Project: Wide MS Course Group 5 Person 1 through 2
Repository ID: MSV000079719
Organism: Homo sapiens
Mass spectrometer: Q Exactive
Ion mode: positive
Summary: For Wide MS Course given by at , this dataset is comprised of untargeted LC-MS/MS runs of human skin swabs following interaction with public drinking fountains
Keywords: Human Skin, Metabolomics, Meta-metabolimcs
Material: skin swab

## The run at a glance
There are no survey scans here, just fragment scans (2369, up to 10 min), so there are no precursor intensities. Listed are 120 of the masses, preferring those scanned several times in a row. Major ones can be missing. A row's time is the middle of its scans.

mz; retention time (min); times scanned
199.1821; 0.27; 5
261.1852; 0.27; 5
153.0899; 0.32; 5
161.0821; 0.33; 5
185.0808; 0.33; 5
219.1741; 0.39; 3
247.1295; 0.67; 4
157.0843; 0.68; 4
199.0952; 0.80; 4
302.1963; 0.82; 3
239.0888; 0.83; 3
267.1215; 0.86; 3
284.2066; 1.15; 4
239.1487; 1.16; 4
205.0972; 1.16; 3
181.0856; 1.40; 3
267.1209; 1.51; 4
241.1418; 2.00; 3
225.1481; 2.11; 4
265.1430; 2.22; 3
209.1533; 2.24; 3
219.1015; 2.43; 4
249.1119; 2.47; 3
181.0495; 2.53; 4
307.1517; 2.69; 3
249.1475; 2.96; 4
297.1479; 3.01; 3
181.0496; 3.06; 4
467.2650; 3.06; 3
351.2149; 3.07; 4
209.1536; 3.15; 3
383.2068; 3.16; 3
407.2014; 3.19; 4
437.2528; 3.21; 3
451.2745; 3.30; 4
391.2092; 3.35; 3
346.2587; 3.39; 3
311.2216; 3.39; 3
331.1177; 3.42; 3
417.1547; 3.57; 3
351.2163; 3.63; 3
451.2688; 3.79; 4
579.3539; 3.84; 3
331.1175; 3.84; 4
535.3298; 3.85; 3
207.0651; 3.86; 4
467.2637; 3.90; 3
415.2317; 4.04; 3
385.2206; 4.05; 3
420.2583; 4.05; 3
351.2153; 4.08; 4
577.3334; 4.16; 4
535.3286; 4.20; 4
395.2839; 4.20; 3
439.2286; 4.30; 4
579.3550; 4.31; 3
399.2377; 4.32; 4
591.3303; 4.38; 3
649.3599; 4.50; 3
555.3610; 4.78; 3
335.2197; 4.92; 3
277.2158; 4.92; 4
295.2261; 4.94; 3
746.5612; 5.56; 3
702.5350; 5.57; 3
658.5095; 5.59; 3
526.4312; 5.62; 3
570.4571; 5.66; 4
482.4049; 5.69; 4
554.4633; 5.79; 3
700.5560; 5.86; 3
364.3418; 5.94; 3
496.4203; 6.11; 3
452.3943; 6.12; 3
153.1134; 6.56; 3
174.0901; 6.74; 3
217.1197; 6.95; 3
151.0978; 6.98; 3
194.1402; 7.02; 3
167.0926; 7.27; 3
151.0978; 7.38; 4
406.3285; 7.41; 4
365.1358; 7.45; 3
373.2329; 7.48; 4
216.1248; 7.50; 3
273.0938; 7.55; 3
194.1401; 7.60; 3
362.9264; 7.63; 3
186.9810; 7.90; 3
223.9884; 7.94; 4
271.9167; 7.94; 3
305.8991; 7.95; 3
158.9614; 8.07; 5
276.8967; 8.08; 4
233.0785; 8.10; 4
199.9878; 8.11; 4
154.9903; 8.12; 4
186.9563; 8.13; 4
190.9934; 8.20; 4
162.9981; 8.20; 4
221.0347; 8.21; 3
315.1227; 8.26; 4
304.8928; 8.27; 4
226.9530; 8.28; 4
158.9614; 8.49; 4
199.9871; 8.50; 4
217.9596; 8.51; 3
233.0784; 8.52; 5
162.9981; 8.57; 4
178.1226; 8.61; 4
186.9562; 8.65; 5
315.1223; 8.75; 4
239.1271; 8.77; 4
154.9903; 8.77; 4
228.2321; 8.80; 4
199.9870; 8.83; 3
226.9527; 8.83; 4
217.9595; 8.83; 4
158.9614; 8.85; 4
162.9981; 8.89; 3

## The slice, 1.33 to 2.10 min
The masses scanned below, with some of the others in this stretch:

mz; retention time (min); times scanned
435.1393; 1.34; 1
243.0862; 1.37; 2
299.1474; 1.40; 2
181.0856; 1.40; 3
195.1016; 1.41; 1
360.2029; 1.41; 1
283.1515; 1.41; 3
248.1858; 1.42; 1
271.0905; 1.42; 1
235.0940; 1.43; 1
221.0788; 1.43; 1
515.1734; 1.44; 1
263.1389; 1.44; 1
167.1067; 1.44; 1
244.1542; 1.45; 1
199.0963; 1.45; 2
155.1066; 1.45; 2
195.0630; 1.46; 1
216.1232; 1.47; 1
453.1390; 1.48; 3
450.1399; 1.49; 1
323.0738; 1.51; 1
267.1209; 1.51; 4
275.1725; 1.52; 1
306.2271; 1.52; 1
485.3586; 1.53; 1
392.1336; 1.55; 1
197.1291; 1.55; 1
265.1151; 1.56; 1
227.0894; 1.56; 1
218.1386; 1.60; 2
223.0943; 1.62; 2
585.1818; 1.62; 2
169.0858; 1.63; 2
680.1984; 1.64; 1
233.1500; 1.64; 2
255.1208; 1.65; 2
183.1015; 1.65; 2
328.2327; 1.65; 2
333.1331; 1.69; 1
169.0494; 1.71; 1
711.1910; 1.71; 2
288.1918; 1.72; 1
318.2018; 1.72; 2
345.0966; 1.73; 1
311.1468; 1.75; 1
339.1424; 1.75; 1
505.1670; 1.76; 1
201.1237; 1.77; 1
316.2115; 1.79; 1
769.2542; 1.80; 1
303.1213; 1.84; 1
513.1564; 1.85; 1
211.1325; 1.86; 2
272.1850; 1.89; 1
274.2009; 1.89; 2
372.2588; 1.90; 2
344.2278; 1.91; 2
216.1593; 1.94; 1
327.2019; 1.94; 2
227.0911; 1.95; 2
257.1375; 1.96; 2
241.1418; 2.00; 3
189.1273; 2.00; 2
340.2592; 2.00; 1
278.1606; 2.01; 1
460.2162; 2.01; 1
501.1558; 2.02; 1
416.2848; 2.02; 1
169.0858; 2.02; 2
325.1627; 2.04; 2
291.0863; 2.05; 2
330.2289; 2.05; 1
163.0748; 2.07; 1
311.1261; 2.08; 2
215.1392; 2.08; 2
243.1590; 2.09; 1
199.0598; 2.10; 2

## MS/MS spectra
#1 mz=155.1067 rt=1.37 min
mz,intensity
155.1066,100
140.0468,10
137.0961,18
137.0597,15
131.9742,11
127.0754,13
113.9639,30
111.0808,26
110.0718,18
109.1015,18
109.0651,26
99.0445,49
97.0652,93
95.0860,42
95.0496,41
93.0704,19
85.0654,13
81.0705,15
The ion is C9H15O2+. Confidence 1.00.
Fragment ions: 81.0705 C6H9+ (loss of C3H6O2) | 85.0654 C5H9O+ (loss of C4H6O) | 93.0704 C7H9+ (loss of C2H6O2) | 95.0496 C6H7O+ (loss of C3H8O) | 95.0860 C7H11+ (loss of C2H4O2) | 97.0652 C6H9O+ (loss of C3H6O) | 99.0445 C5H7O2+ (loss of C4H8) | 109.0651 C7H9O+ (loss of C2H6O) | 109.1015 C8H13+ (loss of CH2O2) | 111.0808 C7H11O+ (loss of C2H4O) | 127.0754 C7H11O2+ (loss of C2H4) | 137.0961 C9H13O+ (loss of H2O) | 155.1066 C9H15O2+ precursor

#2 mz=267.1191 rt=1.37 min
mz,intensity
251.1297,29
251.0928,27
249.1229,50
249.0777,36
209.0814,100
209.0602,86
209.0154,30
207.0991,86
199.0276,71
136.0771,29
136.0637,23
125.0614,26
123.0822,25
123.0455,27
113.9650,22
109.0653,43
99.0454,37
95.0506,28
Neutral losses: C2H4O2 to 207.0991. Small ions: 109.0653 C7H9O+. No formula scored well. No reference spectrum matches.

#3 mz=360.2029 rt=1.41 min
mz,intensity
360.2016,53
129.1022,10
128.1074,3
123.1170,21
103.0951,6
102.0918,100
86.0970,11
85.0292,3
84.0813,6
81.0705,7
C17H30NO7+; most likely C17H29NO7 as [M+H]+. No structure assigned. Confidence 0.89.
Fragment ions: 81.0705 C6H9+ | 84.0813 C5H10N+ | 86.0970 C5H12N+ | 102.0918 C5H12NO+ | 123.1170 C9H15+ | 360.2016 C17H30NO7+ precursor
Chance of each structure for C17H29NO7 [M+H]+: CC1(C)CC(OC(=O)CC(CC(=O)O)C(=O)O)CC(C)(C)N1CCO (in silico) (0.13) | other (0.87)

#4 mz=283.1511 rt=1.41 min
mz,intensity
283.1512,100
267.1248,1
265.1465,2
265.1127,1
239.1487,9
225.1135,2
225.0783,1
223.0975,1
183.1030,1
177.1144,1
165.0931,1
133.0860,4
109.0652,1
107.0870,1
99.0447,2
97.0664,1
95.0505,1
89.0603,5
Ion formula probably C13H24NaO5+. This scan alone may not settle the call.

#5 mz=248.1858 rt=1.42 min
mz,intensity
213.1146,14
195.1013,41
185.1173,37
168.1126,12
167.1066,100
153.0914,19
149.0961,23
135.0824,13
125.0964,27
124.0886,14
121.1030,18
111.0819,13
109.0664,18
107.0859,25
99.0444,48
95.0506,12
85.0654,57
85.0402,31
C12H26NO4+; most likely C12H22O4 as [M+NH4]+. No structure assigned. Confidence 0.83.
Fragment ions: 85.0654 C5H9O+ | 99.0444 C5H7O2+ | 107.0859 C8H11+ | 125.0964 C8H13O+ | 149.0961 C10H13O+ | 153.0914 C9H13O2+ | 167.1066 C10H15O2+ | 185.1173 C10H17O3+

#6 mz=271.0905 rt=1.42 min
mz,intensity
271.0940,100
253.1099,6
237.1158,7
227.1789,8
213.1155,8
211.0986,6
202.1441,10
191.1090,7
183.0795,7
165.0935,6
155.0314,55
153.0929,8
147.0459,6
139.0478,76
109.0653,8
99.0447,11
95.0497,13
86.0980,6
Neutral losses: C5H8O4 to 139.0478. Small ions: 99.0447 C5H7O2+. No formula scored well. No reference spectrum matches.

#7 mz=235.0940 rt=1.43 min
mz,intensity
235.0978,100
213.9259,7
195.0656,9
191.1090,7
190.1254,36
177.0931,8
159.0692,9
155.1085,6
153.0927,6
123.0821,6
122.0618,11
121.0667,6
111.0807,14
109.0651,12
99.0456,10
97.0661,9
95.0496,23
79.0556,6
Small ions: 111.0807 C7H11O+, 109.0651 C7H9O+, 95.0496 C6H7O+. No formula scored well. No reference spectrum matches.

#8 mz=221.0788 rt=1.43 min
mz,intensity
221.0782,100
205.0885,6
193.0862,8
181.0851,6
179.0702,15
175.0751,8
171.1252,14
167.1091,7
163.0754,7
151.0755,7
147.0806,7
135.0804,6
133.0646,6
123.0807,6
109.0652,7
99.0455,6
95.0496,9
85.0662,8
The ion is C10H14NaO4+. Another ion of the same compound would help confirm this.

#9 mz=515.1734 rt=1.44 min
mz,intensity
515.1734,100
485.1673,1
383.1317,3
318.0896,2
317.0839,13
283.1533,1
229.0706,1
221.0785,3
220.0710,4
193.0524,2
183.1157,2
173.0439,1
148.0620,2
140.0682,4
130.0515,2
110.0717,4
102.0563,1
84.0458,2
Neutral losses: C5H8O4 to 383.1317. Small ions: 148.0620 C6H6N5+. No formula scored well. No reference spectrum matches.

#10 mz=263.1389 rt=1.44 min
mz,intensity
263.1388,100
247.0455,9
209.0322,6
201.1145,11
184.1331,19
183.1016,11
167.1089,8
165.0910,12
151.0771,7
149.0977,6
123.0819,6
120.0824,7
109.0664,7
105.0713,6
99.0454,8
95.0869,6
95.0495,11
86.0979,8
Ion formula probably C14H19N2O3+. This scan alone may not settle the call.

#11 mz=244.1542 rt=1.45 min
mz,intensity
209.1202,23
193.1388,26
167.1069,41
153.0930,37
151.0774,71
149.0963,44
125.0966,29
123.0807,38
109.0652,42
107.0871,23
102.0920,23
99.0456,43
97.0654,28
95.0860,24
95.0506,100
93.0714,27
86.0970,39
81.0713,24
The ion is C12H22NO4+.

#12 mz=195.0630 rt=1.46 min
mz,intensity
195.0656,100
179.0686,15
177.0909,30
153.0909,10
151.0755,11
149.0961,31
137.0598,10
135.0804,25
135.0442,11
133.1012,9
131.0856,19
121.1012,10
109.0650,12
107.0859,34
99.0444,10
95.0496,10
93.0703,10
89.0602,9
Small ions: 109.0650 C7H9O+, 99.0444 C5H7O2+, 95.0496 C6H7O+, 93.0703 C7H9+, 89.0602 C4H9O2+. No formula scored well. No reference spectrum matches.

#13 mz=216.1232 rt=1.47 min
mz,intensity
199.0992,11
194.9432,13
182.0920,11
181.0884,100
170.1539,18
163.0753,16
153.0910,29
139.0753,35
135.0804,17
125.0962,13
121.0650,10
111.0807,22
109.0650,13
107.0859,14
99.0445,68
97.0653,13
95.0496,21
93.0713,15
C10H18NO4+; most likely C10H14O4 as [M+NH4]+. No structure assigned. Confidence 0.97.
Fragment ions: 95.0496 C6H7O+ | 97.0653 C6H9O+ | 99.0445 C5H7O2+ | 107.0859 C8H11+ | 109.0650 C7H9O+ | 111.0807 C7H11O+ | 121.0650 C8H9O+ | 125.0962 C8H13O+ (loss of C2H5NO3) | 139.0753 C8H11O2+ (loss of C2H7NO2) | 153.0910 C9H13O2+ (loss of CH5NO2) | 163.0753 C10H11O2+ (loss of 2 H2O + NH3)
Chance of each structure for C10H14O4 [M+NH4]+: 1-(2-methyl-5-oxooxolan-2-yl)pentane-1,4-dione, CC(=O)CCC(=O)C1(C)CCC(=O)O1 (0.23) | CC1C2OC3(C)CC(=O)C1CC3(O)O2 (0.03) | other (0.74)

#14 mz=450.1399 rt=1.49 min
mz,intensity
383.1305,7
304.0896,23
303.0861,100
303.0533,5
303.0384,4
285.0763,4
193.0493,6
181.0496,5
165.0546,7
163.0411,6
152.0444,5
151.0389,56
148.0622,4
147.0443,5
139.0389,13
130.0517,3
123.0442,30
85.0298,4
Ion formula probably C21H24NO10+. Confidence 0.52.
Fragment ions: 123.0442 C7H7O2+ | 139.0389 C7H7O3+ | 147.0443 C9H7O2+ | 151.0389 C8H7O3+ | 165.0546 C9H9O3+ | 181.0496 C9H9O4+ | 193.0493 C10H9O4+ | 303.0861 C16H15O6+

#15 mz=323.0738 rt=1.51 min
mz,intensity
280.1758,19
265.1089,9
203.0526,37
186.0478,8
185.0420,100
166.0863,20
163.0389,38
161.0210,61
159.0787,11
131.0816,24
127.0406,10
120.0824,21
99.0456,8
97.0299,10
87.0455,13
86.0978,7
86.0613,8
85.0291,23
Neutral losses: C6H10O5 to 161.0210. Small ions: 131.0816 C5H11N2O2+, 85.0291 C4H5O2+. No formula scored well. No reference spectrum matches.

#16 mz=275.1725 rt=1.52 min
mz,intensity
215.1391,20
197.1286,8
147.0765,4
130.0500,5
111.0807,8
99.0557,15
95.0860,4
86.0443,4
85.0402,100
Small ions: 111.0807 C7H11O+, 99.0557 C4H7N2O+, 85.0402 C3H5N2O+. No formula scored well. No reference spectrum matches.

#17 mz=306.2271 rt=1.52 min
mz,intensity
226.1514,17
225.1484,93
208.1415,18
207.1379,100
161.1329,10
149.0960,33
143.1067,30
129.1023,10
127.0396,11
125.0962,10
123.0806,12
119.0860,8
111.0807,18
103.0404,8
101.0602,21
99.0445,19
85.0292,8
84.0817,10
Ion formula probably C15H32NO5+. The call may need more than this one scan. Confidence 0.54.
Fragment ions: 85.0292 C4H5O2+ | 99.0445 C5H7O2+ | 101.0602 C5H9O2+ | 111.0807 C7H11O+ | 119.0860 C9H11+ | 125.0962 C8H13O+ | 127.0396 C6H7O3+ | 143.1067 C8H15O2+ | 149.0960 C10H13O+ | 161.1329 C12H17+ | 207.1379 C13H19O2+ | 225.1484 C13H21O3+

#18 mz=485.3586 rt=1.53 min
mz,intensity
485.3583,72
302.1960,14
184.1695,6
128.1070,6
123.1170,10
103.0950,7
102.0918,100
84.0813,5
[M+H]+ of C26H48N2O6, probably CC1(C)CC(OC(=O)CCC(=O)OC2CC(C)(C)N(CCO)C(C)(C)C2)CC(C)(C)N1CCO. Confidence 0.72. Likely class: Piperidines.
Fragment ions: 84.0813 C5H10N+ tetrahydropyridinium (piperidine type) | 102.0918 C5H12NO+ | 123.1170 C9H15+ | 128.1070 C7H14NO+ | 184.1695 C11H22NO+ | 302.1960 C15H28NO5+ | 485.3583 C26H49N2O6+ precursor
Chance of each structure for C26H48N2O6 [M+H]+: CC1(C)CC(OC(=O)CCC(=O)OC2CC(C)(C)N(CCO)C(C)(C)C2)CC(C)(C)N1CCO (0.72) | CCON1C(C)(C)CC(OC(=O)CCC(=O)OC2CC(C)(C)N(OCC)C(C)(C)C2)CC1(C)C (0.04) | other (0.24)

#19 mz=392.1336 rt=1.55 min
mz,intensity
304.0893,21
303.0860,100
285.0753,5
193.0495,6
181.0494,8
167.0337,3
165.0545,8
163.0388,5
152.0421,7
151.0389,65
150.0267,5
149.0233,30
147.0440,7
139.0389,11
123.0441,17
C19H22NO8+; most likely C19H18O8 as [M+NH4]+. No structure assigned. Confidence 0.89.
Fragment ions: 123.0441 C7H7O2+ | 139.0389 C7H7O3+ | 147.0440 C9H7O2+ | 149.0233 C8H5O3+ | 151.0389 C8H7O3+ | 163.0388 C9H7O3+ | 165.0545 C9H9O3+ | 181.0494 C9H9O4+ | 193.0495 C10H9O4+ | 285.0753 C16H13O5+ | 303.0860 C16H15O6+ (loss of C3H7NO2)

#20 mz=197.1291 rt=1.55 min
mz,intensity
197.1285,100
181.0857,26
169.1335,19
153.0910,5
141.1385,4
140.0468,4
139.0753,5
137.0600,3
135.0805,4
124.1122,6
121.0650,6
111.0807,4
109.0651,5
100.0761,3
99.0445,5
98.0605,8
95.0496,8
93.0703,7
Ion formula probably C10H17N2O2+. Confidence 0.83.
Fragment ions: 93.0703 C7H9+ | 95.0496 C6H7O+ | 98.0605 C5H8NO+ (loss of C5H9NO) | 99.0445 C5H7O2+ (loss of C5H10N2) | 100.0761 C5H10NO+ (loss of C5H7NO) | 109.0651 C7H9O+ (loss of C3H8N2O) | 111.0807 C7H11O+ (loss of C3H6N2O) | 121.0650 C8H9O+ (loss of C2H8N2O) | 124.1122 C8H14N+ (loss of C2H3NO2) | 137.0600 C8H9O2+ (loss of C2H8N2) | 139.0753 C8H11O2+ (loss of C2H6N2) | 141.1385 C8H17N2+ (loss of C2O2) | 153.0910 C9H13O2+ (loss of CH4N2) | 169.1335 C9H17N2O+ (loss of CO) | 197.1285 C10H17N2O2+ precursor

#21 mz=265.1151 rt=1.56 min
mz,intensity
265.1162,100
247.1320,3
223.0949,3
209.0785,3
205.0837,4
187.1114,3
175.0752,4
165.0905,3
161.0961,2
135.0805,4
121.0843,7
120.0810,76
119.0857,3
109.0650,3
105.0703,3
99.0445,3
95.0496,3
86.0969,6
Small ions: 120.0810 C8H10N+, 86.0969 C5H12N+. No formula scored well. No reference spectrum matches.

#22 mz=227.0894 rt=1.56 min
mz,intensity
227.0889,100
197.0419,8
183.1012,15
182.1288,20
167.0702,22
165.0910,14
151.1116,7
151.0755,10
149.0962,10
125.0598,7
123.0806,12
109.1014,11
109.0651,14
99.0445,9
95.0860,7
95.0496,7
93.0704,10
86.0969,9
Small ions: 151.1116 C10H15O+, 99.0445 C5H7O2+, 95.0860 C7H11+. No formula scored well. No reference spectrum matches.

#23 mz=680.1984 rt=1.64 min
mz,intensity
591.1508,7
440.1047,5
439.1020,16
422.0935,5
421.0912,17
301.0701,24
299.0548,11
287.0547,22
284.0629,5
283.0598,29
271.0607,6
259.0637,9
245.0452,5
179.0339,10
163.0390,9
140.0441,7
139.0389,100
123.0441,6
Small ions: 139.0389 C7H7O3+, 123.0441 C7H7O2+. Candidate ion formulas, none certain: C34H34NO14+, score 0.19. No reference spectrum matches.

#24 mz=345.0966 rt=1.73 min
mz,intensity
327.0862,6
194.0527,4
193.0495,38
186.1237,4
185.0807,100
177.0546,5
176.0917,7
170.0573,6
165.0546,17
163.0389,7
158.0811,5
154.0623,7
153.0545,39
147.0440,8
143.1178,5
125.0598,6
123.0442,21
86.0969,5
C18H17O7+; most likely C18H16O7 as [M+H]+. No structure assigned. Confidence 0.80.
Fragment ions: 123.0442 C7H7O2+ | 125.0598 C7H9O2+ | 147.0440 C9H7O2+ | 153.0545 C8H9O3+ | 163.0389 C9H7O3+ | 165.0546 C9H9O3+ | 177.0546 C10H9O3+ | 193.0495 C10H9O4+ | 327.0862 C18H15O6+ (loss of H2O)

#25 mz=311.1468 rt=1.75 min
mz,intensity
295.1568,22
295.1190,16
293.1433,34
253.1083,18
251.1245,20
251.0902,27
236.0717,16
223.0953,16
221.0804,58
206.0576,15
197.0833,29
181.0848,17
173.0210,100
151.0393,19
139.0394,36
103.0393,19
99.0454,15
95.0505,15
Small ions: 103.0393 C4H7O3+. No formula scored well. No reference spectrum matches.

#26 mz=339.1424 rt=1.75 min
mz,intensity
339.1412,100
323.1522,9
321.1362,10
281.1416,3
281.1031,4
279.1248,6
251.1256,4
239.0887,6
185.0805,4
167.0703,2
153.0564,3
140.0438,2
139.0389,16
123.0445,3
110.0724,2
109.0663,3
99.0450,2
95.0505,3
Small ions: 139.0389 C7H7O3+, 123.0445 C7H7O2+. No formula scored well. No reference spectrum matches.

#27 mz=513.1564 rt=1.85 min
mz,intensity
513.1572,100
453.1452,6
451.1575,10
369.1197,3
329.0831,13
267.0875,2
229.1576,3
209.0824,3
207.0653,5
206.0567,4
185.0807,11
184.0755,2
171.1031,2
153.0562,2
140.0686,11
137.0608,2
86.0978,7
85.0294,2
No formula scored well. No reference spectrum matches.

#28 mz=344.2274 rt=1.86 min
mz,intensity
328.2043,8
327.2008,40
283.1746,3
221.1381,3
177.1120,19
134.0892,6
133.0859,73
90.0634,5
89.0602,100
C14H30O8, seen as [M+NH4]+; assigned to heptaethylene glycol, OCCOCCOCCOCCOCCOCCOCCO. Confidence 0.96. Likely class: Organooxygen compounds.
Fragment ions: 89.0602 C4H9O2+ | 133.0859 C6H13O3+ | 177.1120 C8H17O4+ | 327.2008 C14H31O8+ (loss of NH3)
Chance of each structure for C14H30O8 [M+NH4]+: heptaethylene glycol, OCCOCCOCCOCCOCCOCCOCCO (0.96) | other (0.04)

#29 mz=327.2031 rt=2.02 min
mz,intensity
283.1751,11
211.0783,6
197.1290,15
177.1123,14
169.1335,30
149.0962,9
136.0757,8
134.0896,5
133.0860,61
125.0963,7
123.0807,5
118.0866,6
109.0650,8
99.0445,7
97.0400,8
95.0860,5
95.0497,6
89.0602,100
Comes out with scan 28, and the two masses fit one molecule, C14H30O8, as [M+NH4]+ there and [M+H]+ here. [M+H]+ of C14H30O8, probably heptaethylene glycol, OCCOCCOCCOCCOCCOCCOCCO. Confidence 0.80.
Fragment ions: 89.0602 C4H9O2+ | 95.0497 C6H7O+ | 95.0860 C7H11+ | 99.0445 C5H7O2+ | 109.0650 C7H9O+ | 125.0963 C8H13O+ | 133.0860 C6H13O3+ | 149.0962 C10H13O+ | 177.1123 C8H17O4+ | 283.1751 C12H27O7+ (loss of C2H4O)
Chance of each structure for C14H30O8 [M+H]+: heptaethylene glycol, OCCOCCOCCOCCOCCOCCOCCO (0.80) | other (0.20)

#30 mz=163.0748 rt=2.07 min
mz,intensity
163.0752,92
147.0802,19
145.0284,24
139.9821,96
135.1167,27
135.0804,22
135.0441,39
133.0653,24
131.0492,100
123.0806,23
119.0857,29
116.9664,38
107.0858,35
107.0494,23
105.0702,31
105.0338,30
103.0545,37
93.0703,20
Ion formula probably C10H11O2+. Confidence 0.90.
Fragment ions: 93.0703 C7H9+ (loss of C3H2O2) | 103.0545 C8H7+ (loss of C2H4O2) | 105.0338 C7H5O+ (loss of C3H6O) | 105.0702 C8H9+ (loss of C2H2O2) | 107.0494 C7H7O+ (loss of C3H4O) | 107.0858 C8H11+ (loss of C2O2) | 119.0857 C9H11+ (loss of CO2) | 131.0492 C9H7O+ (loss of CH4O) | 133.0653 C9H9O+ (loss of CH2O) | 135.0441 C8H7O2+ (loss of C2H4) | 163.0752 C10H11O2+ precursor

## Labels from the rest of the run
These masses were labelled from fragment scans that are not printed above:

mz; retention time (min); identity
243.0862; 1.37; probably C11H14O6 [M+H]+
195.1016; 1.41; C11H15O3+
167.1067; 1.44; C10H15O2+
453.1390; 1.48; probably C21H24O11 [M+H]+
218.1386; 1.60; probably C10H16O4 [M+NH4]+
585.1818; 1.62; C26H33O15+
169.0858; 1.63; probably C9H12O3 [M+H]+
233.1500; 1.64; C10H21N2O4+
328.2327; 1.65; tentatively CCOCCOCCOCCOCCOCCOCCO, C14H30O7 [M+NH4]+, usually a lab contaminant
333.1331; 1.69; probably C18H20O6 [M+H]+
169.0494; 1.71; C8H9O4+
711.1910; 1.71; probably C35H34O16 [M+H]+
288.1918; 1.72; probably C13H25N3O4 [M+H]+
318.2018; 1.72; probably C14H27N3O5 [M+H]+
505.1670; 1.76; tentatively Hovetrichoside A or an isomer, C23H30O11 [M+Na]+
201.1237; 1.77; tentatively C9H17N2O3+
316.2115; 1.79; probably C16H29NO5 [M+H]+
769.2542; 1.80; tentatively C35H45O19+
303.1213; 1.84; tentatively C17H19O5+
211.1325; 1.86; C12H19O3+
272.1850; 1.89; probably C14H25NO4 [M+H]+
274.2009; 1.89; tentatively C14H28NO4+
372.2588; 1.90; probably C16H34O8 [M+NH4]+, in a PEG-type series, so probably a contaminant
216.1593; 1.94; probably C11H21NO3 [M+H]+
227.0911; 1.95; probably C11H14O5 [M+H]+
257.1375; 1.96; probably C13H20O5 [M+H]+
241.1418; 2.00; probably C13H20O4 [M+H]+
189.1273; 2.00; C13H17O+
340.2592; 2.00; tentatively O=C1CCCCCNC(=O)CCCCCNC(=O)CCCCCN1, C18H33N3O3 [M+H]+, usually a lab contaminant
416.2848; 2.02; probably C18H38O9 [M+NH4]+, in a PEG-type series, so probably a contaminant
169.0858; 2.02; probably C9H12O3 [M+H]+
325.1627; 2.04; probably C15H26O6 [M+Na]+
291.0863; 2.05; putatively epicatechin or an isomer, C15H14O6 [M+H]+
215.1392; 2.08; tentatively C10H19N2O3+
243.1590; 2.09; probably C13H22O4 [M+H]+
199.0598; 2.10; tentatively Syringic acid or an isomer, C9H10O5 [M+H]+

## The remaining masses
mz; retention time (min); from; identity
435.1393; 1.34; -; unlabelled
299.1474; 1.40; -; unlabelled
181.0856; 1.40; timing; probably [M+H-H2O]+ of the molecule that gives 216.1232 (C10H14O4)
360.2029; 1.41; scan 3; probably C17H29NO7 [M+H]+
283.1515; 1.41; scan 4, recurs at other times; tentatively C13H24NaO5+ (perhaps background, or a peak's tail)
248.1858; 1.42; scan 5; probably C12H22O4 [M+NH4]+
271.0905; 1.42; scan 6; unlabelled
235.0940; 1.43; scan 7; unlabelled
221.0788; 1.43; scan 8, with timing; probably [M+Na]+ of the molecule that gives 216.1232 (C10H14O4)
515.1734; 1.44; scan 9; unlabelled
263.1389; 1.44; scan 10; tentatively C14H19N2O3+
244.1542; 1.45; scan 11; probably C12H22NO4+
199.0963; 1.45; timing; probably [M+H]+ of the molecule that gives 216.1232 (C10H14O4)
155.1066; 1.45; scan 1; C9H15O2+
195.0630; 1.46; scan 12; unlabelled
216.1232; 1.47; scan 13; probably C10H14O4 [M+NH4]+
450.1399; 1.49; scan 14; tentatively C21H24NO10+
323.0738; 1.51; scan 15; unlabelled
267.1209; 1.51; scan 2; unlabelled
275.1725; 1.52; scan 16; unlabelled
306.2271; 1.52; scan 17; tentatively C15H32NO5+
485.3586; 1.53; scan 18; likely CC1(C)CC(OC(=O)CCC(=O)OC2CC(C)(C)N(CCO)C(C)(C)C2)CC(C)(C)N1CCO, C26H48N2O6 [M+H]+, usually a lab contaminant
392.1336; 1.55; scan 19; probably C19H18O8 [M+NH4]+
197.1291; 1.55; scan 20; tentatively C10H17N2O2+
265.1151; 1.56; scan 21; unlabelled
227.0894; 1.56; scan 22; unlabelled
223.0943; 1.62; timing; probably [M+Na]+ of the molecule that gives 218.1386 (C10H16O4)
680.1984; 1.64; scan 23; unlabelled
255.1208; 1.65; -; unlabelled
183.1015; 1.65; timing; probably [M+H-H2O]+ of the molecule that gives 218.1386 (C10H16O4)
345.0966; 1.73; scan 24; probably C18H16O7 [M+H]+
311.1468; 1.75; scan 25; unlabelled
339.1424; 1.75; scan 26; unlabelled
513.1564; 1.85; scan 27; unlabelled
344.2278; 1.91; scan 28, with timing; probably [M+NH4]+ of the molecule that gives 327.2019 (likely heptaethylene glycol), usually a lab contaminant
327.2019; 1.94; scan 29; likely heptaethylene glycol, C14H30O8 [M+H]+, usually a lab contaminant
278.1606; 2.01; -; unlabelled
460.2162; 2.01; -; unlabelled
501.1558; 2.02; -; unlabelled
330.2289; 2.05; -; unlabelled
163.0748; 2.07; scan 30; tentatively C10H11O2+
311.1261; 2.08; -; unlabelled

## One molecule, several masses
- At 1.47 min, 4 masses probably come from one molecule, C10H14O4: 216.1232 [M+NH4]+, 199.0963 [M+H]+, 221.0788 [M+Na]+ and 181.0856 [M+H-H2O]+.
- At 1.60 min, 3 masses probably come from one molecule, C10H16O4: 218.1386 [M+NH4]+, 223.0943 [M+Na]+ and 183.1015 [M+H-H2O]+.
- At 1.94 min, 2 masses probably come from one molecule, likely heptaethylene glycol (C14H30O8), usually a lab contaminant: 327.2019 [M+H]+ and 344.2278 [M+NH4]+.